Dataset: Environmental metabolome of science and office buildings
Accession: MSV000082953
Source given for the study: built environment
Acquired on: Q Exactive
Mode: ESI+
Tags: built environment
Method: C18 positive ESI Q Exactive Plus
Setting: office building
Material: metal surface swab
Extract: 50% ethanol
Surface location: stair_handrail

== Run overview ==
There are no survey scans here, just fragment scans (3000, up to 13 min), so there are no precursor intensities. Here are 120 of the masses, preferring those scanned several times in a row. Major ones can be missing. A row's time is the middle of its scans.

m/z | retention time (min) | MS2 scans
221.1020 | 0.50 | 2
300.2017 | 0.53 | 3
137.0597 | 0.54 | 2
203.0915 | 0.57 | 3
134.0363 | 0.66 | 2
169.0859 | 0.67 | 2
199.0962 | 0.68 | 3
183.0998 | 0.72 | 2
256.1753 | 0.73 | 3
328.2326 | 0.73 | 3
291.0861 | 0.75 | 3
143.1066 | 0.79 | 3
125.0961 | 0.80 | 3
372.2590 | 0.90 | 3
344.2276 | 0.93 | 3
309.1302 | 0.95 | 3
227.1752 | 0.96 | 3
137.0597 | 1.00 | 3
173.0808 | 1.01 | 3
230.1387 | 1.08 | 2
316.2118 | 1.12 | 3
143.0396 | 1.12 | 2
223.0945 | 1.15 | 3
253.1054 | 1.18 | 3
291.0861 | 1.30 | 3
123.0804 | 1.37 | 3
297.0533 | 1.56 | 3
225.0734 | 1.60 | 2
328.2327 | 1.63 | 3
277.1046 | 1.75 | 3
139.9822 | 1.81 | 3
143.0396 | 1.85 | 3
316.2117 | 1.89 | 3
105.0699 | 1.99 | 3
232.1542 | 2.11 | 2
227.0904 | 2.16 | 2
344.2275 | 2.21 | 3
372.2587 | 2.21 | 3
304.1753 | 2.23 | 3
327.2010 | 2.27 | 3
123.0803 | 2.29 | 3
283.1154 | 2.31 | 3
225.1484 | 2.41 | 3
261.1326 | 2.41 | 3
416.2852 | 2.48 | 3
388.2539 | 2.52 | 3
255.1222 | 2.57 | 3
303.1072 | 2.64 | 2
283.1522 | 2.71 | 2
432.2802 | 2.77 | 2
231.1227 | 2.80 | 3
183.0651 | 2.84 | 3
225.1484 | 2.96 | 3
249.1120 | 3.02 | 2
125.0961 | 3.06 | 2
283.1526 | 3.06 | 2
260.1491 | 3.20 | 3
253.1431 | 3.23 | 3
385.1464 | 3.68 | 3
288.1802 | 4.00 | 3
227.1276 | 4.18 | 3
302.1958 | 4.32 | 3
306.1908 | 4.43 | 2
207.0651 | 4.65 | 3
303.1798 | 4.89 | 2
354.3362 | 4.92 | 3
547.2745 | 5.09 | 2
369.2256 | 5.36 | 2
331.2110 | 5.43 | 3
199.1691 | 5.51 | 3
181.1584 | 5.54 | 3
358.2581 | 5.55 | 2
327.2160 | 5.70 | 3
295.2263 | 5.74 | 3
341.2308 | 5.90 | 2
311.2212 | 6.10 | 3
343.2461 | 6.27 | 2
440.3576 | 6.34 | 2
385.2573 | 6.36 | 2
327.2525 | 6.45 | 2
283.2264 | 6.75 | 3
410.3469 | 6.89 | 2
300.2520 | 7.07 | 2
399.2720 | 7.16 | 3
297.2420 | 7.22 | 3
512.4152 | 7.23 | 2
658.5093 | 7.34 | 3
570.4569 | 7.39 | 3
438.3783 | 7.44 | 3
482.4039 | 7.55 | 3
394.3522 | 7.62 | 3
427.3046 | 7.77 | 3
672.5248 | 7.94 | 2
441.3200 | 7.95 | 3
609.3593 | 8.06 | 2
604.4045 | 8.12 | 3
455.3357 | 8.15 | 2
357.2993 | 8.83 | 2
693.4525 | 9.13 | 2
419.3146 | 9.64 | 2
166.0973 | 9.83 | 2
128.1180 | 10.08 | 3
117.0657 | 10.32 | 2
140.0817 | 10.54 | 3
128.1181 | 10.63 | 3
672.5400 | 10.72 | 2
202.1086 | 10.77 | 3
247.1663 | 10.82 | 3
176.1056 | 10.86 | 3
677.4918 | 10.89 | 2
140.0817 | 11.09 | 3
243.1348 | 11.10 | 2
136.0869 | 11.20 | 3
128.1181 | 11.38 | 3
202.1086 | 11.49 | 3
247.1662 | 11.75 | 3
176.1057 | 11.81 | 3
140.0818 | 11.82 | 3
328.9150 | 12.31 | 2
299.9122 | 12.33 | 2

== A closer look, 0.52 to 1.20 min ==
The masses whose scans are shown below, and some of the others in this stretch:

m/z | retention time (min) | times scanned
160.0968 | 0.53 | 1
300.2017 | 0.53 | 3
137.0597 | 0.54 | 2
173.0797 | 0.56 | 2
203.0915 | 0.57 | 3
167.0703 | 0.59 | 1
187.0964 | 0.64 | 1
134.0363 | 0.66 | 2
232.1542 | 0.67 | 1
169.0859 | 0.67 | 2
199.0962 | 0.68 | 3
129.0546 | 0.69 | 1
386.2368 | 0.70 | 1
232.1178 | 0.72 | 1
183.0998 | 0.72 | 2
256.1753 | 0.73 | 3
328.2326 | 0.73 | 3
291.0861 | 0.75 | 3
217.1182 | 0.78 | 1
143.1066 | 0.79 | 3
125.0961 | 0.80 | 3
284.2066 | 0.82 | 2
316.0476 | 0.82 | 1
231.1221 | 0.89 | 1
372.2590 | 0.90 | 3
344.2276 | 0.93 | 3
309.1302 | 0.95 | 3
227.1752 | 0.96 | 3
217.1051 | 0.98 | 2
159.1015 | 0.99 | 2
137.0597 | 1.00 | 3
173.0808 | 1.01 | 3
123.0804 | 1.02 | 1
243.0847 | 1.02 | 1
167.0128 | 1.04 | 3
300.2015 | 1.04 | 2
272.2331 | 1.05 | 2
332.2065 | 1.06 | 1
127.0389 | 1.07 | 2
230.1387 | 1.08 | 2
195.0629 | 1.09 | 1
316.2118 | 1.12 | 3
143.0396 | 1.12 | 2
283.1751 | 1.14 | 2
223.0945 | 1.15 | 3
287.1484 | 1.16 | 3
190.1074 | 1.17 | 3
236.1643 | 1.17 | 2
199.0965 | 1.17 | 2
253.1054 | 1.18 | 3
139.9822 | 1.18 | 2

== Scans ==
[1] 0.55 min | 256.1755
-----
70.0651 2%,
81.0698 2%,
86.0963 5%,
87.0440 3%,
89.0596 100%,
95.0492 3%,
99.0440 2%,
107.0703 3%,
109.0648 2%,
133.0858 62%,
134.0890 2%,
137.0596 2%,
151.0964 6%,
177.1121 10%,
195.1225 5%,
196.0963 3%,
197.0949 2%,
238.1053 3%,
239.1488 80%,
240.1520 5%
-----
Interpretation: Likely pentaethylene glycol, OCCOCCOCCOCCOCCO (C10H22O6, [M+NH4]+). Class: Organooxygen compounds.
Peaks: 89.0596 C4H9O2+ | 133.0858 C6H13O3+ | 151.0964 C6H15O4+ | 177.1121 C8H17O4+ | 195.1225 C8H19O5+ (loss of C2H7NO) | 239.1488 C10H23O6+ (loss of NH3)
Ranked candidates for C10H22O6 [M+NH4]+: pentaethylene glycol, OCCOCCOCCOCCOCCO, p=90% | something else, p=10%

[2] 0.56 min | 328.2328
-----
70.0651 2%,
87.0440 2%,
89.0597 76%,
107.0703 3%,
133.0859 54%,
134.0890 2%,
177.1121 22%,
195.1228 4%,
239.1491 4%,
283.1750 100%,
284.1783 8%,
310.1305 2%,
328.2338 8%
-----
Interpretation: Tentatively CCOCCOCCOCCOCCOCCOCCO (C14H30O7, [M+NH4]+).
Peaks: 89.0597 C4H9O2+ | 133.0859 C6H13O3+ | 177.1121 C8H17O4+ | 195.1228 C8H19O5+ | 239.1491 C10H23O6+ (loss of C4H11NO) | 283.1750 C12H27O7+ (loss of C2H7N) | 328.2338 C14H34NO7+ precursor
Ranked candidates for C14H30O7 [M+NH4]+: CCOCCOCCOCCOCCOCCOCCO, p=62% | something else, p=38%

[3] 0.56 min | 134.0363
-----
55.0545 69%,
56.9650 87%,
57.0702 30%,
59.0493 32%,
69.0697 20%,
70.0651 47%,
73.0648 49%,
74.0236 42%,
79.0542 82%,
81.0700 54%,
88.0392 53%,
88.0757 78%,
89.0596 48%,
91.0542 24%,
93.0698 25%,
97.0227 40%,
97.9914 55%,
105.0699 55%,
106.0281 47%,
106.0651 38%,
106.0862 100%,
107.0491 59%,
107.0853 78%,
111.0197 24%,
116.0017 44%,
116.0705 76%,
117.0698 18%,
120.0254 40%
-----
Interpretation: Fragments with one fitting formula: 73.0648 C4H9O+, 70.0651 C4H8N+, 69.0697 C5H9+, 59.0493 C3H7O+, 57.0702 C4H9+, 55.0545 C4H7+. Commonly read as 70.0651 (proline immonium), though other structures fit.

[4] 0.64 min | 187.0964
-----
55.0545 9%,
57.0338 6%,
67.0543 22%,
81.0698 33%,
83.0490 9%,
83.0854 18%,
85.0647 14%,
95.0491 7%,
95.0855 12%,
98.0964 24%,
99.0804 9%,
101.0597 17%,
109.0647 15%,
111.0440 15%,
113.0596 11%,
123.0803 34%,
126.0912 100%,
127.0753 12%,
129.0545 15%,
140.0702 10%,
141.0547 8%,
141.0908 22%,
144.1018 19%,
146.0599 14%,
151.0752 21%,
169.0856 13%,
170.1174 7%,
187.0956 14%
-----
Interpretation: Likely formula C9H14O4 ([M+H]+, ion C9H15O4+). A better scan would help confirm this.
Peaks: 55.0545 C4H7+ | 57.0338 C3H5O+ | 67.0543 C5H7+ | 81.0698 C6H9+ | 83.0490 C5H7O+ | 83.0854 C6H11+ | 85.0647 C5H9O+ | 95.0491 C6H7O+ (loss of C3H8O3) | 95.0855 C7H11+ (loss of C2H4O4) | 99.0804 C6H11O+ (loss of C3H4O3) | 101.0597 C5H9O2+ (loss of C4H6O2) | 109.0647 C7H9O+ (loss of C2H6O3) | 111.0440 C6H7O2+ (loss of C3H8O2) | 113.0596 C6H9O2+ (loss of C3H6O2) | 123.0803 C8H11O+ (loss of CH2O2 + H2O) | 127.0753 C7H11O2+ (loss of C2H4O2) | 129.0545 C6H9O3+ (loss of C3H6O) | 141.0547 C7H9O3+ (loss of C2H6O) | 141.0908 C8H13O2+ (loss of CH2O2) | 151.0752 C9H11O2+ (loss of 2 H2O) | 169.0856 C9H13O3+ (loss of H2O) | 187.0956 C9H15O4+ precursor

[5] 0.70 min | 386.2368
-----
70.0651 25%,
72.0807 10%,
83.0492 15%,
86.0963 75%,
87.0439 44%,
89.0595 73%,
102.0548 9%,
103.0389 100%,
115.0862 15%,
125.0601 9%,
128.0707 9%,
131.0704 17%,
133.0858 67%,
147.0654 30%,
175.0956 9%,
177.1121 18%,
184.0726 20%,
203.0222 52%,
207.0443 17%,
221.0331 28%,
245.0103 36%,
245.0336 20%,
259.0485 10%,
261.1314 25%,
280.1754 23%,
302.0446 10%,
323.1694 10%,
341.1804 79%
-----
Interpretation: Ion formula probably C16H36NO9+. A better scan would help confirm this.
Peaks: 83.0492 C5H7O+ | 87.0439 C4H7O2+ | 89.0595 C4H9O2+ | 103.0389 C4H7O3+ | 125.0601 C7H9O2+ | 131.0704 C6H11O3+ | 133.0858 C6H13O3+ | 147.0654 C6H11O4+ | 175.0956 C8H15O4+ | 177.1121 C8H17O4+ | 280.1754 C12H26NO6+ | 323.1694 C14H27O8+ | 341.1804 C14H29O9+ (loss of C2H7N)

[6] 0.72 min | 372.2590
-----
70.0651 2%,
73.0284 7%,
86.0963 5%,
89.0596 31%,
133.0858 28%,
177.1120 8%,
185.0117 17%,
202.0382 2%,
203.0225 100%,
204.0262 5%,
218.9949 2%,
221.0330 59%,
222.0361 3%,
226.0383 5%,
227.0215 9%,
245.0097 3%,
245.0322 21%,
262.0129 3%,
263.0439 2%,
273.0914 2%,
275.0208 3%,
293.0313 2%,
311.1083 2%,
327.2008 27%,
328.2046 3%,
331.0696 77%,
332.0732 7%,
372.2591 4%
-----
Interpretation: Ion formula C16H38NO8+; adduct and structure open. A better scan would help confirm this.

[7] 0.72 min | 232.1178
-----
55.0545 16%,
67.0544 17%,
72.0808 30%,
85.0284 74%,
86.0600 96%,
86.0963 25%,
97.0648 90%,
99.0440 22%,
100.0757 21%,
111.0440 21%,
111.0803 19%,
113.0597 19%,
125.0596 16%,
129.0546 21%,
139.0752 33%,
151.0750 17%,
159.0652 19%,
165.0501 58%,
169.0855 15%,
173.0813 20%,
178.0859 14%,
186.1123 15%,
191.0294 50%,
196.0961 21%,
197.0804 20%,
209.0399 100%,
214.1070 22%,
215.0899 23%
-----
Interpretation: Likely formula C10H17NO5 ([M+H]+, ion C10H18NO5+).
Peaks: 55.0545 C4H7+ | 67.0544 C5H7+ | 72.0808 C4H10N+ | 85.0284 C4H5O2+ | 86.0600 C4H8NO+ | 86.0963 C5H12N+ | 97.0648 C6H9O+ | 99.0440 C5H7O2+ | 100.0757 C5H10NO+ | 111.0440 C6H7O2+ | 111.0803 C7H11O+ | 113.0597 C6H9O2+ | 125.0596 C7H9O2+ | 129.0546 C6H9O3+ | 139.0752 C8H11O2+ (loss of C2H7NO3) | 151.0750 C9H11O2+ | 159.0652 C7H11O4+ (loss of C3H7NO) | 169.0855 C9H13O3+ (loss of CH5NO2) | 173.0813 C8H13O4+ (loss of C2H5NO) | 178.0859 C10H12NO2+ (loss of 3 H2O) | 186.1123 C9H16NO3+ (loss of CH2O2) | 196.0961 C10H14NO3+ (loss of 2 H2O) | 197.0804 C10H13O4+ (loss of H2O + NH3) | 214.1070 C10H16NO4+ (loss of H2O)

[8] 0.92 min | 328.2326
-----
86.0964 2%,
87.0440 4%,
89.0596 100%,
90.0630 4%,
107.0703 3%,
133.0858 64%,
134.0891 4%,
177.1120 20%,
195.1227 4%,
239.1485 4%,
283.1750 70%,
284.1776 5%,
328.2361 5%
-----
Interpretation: Tentatively CCOCCOCCOCCOCCOCCOCCO (C14H30O7, [M+NH4]+). Class: Organooxygen compounds.
Peaks: 89.0596 C4H9O2+ | 133.0858 C6H13O3+ | 177.1120 C8H17O4+ | 283.1750 C12H27O7+ (loss of C2H7N) | 328.2361 C14H34NO7+ precursor
Ranked candidates for C14H30O7 [M+NH4]+: CCOCCOCCOCCOCCOCCOCCO, p=62% | something else, p=38%

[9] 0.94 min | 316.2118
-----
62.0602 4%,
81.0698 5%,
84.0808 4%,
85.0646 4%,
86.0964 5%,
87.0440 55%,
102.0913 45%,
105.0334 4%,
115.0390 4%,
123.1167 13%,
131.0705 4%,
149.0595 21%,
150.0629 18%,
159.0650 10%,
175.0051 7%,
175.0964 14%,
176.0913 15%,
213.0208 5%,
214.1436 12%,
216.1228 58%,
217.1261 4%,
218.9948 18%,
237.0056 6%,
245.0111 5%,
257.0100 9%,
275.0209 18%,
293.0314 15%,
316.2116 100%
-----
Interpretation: Likely formula C16H29NO5 ([M+H]+, ion C16H30NO5+).
Peaks: 62.0602 C2H8NO+ | 81.0698 C6H9+ | 84.0808 C5H10N+ | 85.0646 C5H9O+ | 86.0964 C5H12N+ | 87.0440 C4H7O2+ | 102.0913 C5H12NO+ | 105.0334 C7H5O+ | 115.0390 C5H7O3+ | 123.1167 C9H15+ | 131.0705 C6H11O3+ | 149.0595 C9H9O2+ | 159.0650 C7H11O4+ | 175.0964 C8H15O4+ | 176.0913 C7H14NO4+ | 214.1436 C11H20NO3+ | 216.1228 C10H18NO4+ | 316.2116 C16H30NO5+ precursor
Ranked candidates for C16H29NO5 [M+H]+: COC(=O)CCC(=O)OCCN1C(C)(C)CC(O)CC1(C)C, p=38% | C=C(CC(=O)OC)OOCCN1C(C)(C)CC(O)CC1(C)C, p=15% | COC(=O)CCC(=O)OCCN1C(C)(C)CCC(O)C1(C)C, p=4% | something else, p=43%

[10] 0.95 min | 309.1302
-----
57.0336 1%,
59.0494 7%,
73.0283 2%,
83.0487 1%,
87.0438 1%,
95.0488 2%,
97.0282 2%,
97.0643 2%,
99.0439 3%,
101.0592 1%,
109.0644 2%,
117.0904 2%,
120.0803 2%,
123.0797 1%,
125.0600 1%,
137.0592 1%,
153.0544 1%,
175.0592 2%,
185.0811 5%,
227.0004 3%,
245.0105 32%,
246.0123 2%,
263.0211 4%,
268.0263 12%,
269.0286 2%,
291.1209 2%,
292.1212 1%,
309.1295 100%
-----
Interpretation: Ion formula probably C14H22NaO6+. Another ion of the same compound would help confirm this.

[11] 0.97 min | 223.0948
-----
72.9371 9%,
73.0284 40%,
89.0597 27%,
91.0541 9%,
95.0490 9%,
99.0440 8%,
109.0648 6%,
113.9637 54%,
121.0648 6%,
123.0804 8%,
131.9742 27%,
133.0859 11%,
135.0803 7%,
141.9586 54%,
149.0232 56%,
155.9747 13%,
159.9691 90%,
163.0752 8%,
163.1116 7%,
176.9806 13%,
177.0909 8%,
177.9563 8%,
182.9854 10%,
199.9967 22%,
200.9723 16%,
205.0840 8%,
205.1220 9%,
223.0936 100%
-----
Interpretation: Ion formula probably C10H16NaO4+. This spectrum alone may not be enough to confirm it. Much of the strong signal is not assigned to this ion.

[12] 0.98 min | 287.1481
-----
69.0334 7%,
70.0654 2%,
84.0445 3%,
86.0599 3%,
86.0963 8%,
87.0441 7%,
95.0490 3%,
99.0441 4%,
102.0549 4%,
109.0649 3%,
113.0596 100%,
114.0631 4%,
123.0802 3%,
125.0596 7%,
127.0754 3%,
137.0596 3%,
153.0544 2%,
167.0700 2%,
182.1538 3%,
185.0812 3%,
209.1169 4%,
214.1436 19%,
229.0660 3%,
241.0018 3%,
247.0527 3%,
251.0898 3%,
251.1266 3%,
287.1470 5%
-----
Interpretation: Tentatively C=C(C)C(=O)OCCOCCOCCOC(=O)C(=C)C (C14H22O6, [M+H]+). A better scan would help confirm this.
Peaks: 69.0334 C4H5O+ | 87.0441 C4H7O2+ | 99.0441 C5H7O2+ | 113.0596 C6H9O2+ | 125.0596 C7H9O2+ | 209.1169 C12H17O3+ (loss of C2H6O3) | 287.1470 C14H23O6+ precursor
Ranked candidates for C14H22O6 [M+H]+: C=C(C)C(=O)OCCOCCOCCOC(=O)C(=C)C, p=70% | something else, p=30%

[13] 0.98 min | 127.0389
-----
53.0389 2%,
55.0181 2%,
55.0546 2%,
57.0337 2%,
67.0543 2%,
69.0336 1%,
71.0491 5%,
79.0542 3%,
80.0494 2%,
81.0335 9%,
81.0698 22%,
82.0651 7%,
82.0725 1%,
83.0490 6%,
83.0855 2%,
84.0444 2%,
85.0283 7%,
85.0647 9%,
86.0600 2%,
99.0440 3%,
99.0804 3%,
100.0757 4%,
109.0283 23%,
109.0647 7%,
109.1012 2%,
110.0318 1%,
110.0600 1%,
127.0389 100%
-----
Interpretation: Ion formula C6H7O3+; adduct and structure open.

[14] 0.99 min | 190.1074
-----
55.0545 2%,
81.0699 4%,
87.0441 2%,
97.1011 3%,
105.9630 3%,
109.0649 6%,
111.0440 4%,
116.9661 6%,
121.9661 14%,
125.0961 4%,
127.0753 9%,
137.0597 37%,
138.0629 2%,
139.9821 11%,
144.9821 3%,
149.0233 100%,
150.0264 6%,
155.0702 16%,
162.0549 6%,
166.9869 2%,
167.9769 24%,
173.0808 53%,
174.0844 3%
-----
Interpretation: Likely formula C8H12O4 ([M+NH4]+, ion C8H16NO4+). Much of the strong signal is not assigned to this ion.

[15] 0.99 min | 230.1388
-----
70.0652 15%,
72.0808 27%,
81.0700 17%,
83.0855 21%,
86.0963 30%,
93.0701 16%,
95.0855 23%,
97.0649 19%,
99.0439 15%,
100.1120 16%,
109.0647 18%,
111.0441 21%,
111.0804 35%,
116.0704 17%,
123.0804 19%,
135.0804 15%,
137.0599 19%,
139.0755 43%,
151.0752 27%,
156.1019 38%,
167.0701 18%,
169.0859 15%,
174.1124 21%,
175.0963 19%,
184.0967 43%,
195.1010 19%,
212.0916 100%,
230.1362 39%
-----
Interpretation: Ion formula probably C11H20NO4+.
Peaks: 81.0700 C6H9+ | 83.0855 C6H11+ | 93.0701 C7H9+ | 95.0855 C7H11+ | 97.0649 C6H9O+ | 99.0439 C5H7O2+ | 109.0647 C7H9O+ | 111.0441 C6H7O2+ | 111.0804 C7H11O+ | 123.0804 C8H11O+ | 135.0804 C9H11O+ | 137.0599 C8H9O2+ | 139.0755 C8H11O2+ (loss of C3H9NO2) | 151.0752 C9H11O2+ | 156.1019 C8H14NO2+ (loss of C3H6O2) | 167.0701 C9H11O3+ | 169.0859 C9H13O3+ (loss of C2H7NO) | 174.1124 C8H16NO3+ (loss of C3H4O) | 175.0963 C8H15O4+ (loss of C3H5N) | 184.0967 C9H14NO3+ (loss of C2H6O) | 195.1010 C11H15O3+ (loss of H2O + NH3) | 230.1362 C11H20NO4+ precursor

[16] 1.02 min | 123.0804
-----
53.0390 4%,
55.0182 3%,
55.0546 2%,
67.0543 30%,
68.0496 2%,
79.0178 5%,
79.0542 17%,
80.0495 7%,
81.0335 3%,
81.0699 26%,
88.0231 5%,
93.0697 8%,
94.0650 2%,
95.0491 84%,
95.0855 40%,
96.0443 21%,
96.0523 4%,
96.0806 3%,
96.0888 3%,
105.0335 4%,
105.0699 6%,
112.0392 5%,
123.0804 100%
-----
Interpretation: Likely formula C8H10O ([M+H]+, ion C8H11O+).
Peaks: 53.0390 C4H5+ (loss of C4H6O) | 67.0543 C5H7+ (loss of C3H4O) | 79.0178 C5H3O+ (loss of C3H8) | 79.0542 C6H7+ (loss of C2H4O) | 81.0699 C6H9+ (loss of C2H2O) | 93.0697 C7H9+ (loss of CH2O) | 95.0491 C6H7O+ (loss of C2H4) | 95.0855 C7H11+ (loss of CO) | 105.0699 C8H9+ (loss of H2O) | 123.0804 C8H11O+ precursor

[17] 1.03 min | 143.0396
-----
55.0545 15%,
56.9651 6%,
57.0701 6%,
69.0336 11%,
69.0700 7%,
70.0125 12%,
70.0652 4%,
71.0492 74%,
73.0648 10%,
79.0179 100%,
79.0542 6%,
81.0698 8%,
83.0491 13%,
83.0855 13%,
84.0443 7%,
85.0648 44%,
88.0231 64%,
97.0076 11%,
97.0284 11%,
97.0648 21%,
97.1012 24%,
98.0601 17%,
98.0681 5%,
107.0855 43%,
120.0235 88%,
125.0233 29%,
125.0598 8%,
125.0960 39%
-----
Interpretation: Fragments with one fitting formula: 98.0601 C5H8NO+, 97.0648 C6H9O+, 84.0443 C4H6NO+, 83.0491 C5H7O+, 81.0698 C6H9+, 79.0542 C6H7+, 71.0492 C4H7O+, 69.0700 C5H9+, 69.0336 C4H5O+.

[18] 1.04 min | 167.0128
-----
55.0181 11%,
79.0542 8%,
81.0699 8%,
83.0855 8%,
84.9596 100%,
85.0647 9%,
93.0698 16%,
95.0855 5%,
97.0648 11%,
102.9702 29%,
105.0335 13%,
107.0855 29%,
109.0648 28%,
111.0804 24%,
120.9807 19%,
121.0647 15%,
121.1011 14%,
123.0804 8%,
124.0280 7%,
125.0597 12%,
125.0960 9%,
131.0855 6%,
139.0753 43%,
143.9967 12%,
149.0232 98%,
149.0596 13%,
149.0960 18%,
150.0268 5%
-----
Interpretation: Reads as inorganic or metal-containing ion. A better scan would help confirm this.

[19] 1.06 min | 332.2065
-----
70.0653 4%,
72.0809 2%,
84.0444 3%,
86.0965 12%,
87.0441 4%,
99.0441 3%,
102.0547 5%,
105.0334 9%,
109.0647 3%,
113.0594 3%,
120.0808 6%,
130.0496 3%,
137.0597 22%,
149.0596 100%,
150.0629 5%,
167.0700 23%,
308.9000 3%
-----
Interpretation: Likely formula C16H26O6 ([M+NH4]+, ion C16H30NO6+). A better scan would help confirm this.
Peaks: 87.0441 C4H7O2+ | 105.0334 C7H5O+ | 137.0597 C8H9O2+ | 149.0596 C9H9O2+ | 167.0700 C9H11O3+

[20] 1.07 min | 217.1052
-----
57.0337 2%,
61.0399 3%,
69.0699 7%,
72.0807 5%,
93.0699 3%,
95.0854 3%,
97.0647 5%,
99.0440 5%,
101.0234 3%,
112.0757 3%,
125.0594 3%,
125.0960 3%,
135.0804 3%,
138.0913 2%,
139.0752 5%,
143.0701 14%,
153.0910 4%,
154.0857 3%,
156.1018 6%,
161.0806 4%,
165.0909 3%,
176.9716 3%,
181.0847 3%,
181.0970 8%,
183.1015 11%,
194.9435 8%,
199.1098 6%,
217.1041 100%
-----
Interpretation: Losses from the precursor: 2 H2O to 181.0847. Fragments with one fitting formula: 161.0806 C7H13O4+, 153.0910 C9H13O2+, 143.0701 C7H11O3+, 138.0913 C8H12NO+, 125.0960 C8H13O+, 125.0594 C7H9O2+, 112.0757 C6H10NO+, 101.0234 C4H5O3+, 99.0440 C5H7O2+, 97.0647 C6H9O+, 95.0854 C7H11+, 93.0699 C7H9+, 72.0807 C4H10N+, 69.0699 C5H9+.

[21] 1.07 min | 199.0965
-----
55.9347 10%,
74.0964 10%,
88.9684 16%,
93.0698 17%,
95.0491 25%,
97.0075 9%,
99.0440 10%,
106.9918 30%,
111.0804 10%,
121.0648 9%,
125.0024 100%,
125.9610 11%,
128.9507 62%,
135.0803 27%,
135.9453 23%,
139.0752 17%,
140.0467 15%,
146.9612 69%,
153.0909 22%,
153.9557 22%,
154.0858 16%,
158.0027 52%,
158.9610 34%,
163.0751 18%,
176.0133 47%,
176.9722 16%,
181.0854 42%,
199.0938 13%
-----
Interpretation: Likely formula C10H14O4 ([M+H]+, ion C10H15O4+). Much of the strong signal is not assigned to this ion.

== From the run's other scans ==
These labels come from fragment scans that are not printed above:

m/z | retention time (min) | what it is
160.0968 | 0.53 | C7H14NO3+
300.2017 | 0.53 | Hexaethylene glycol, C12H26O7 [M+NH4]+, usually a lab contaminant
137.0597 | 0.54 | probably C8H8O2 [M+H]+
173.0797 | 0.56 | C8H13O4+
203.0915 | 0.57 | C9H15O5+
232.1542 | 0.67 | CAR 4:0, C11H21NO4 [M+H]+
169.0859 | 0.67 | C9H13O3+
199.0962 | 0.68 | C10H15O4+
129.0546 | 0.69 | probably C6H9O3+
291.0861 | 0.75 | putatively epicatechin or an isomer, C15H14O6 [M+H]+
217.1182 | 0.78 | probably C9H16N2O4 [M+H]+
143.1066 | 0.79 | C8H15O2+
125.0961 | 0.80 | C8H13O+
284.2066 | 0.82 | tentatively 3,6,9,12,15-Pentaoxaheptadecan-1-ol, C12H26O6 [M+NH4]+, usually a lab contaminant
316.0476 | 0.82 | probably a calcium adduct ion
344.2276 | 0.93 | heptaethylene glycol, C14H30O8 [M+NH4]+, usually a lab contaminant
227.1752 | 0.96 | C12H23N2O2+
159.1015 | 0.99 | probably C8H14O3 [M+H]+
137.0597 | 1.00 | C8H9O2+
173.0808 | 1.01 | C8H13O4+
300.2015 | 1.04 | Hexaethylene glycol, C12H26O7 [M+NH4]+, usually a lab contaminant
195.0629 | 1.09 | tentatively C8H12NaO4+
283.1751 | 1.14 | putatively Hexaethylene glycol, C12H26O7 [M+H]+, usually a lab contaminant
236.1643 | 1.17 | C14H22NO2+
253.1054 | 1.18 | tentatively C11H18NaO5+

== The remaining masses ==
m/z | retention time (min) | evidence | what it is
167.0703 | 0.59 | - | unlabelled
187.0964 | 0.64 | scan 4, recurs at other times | probably C9H14O4 [M+H]+ (perhaps background, or a peak's tail)
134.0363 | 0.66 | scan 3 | unlabelled
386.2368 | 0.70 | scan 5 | tentatively C16H36NO9+
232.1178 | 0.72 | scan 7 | probably C10H17NO5 [M+H]+
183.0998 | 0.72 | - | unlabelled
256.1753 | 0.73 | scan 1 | likely pentaethylene glycol, C10H22O6 [M+NH4]+, usually a lab contaminant
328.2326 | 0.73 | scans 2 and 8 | tentatively CCOCCOCCOCCOCCOCCOCCO, C14H30O7 [M+NH4]+, usually a lab contaminant
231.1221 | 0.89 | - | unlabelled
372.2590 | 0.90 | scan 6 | probably C16H38NO8+
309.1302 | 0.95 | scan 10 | tentatively C14H22NaO6+
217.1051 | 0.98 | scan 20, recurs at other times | unlabelled (perhaps background, or a peak's tail)
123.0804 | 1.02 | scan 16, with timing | probably [M+H-2H2O]+ of the molecule that gives 159.1015 (C8H14O3)
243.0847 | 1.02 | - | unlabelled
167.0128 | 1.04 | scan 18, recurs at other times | probably an inorganic or metal-containing ion (perhaps background, or a peak's tail)
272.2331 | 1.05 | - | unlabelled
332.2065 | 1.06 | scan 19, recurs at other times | probably C16H26O6 [M+NH4]+ (perhaps background, or a peak's tail)
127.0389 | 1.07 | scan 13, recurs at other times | probably C6H7O3+ (perhaps background, or a peak's tail)
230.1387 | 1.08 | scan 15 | tentatively C11H20NO4+
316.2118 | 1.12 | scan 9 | probably C16H29NO5 [M+H]+
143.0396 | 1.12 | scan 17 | unlabelled
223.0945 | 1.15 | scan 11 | tentatively C10H16NaO4+ (the spectrum may be mixed)
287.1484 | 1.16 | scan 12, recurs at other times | tentatively C=C(C)C(=O)OCCOCCOCCOC(=O)C(=C)C, C14H22O6 [M+H]+, usually a lab contaminant (perhaps background, or a peak's tail)
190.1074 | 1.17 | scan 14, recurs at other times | probably C8H12O4 [M+NH4]+ (the spectrum may be mixed) (perhaps background, or a peak's tail)
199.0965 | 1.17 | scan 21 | probably C10H14O4 [M+H]+ (the spectrum may be mixed)
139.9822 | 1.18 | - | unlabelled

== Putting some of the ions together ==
- At 0.99 min, 2 masses probably come from one molecule, C8H14O3: 159.1015 [M+H]+ and 123.0804 [M+H-2H2O]+.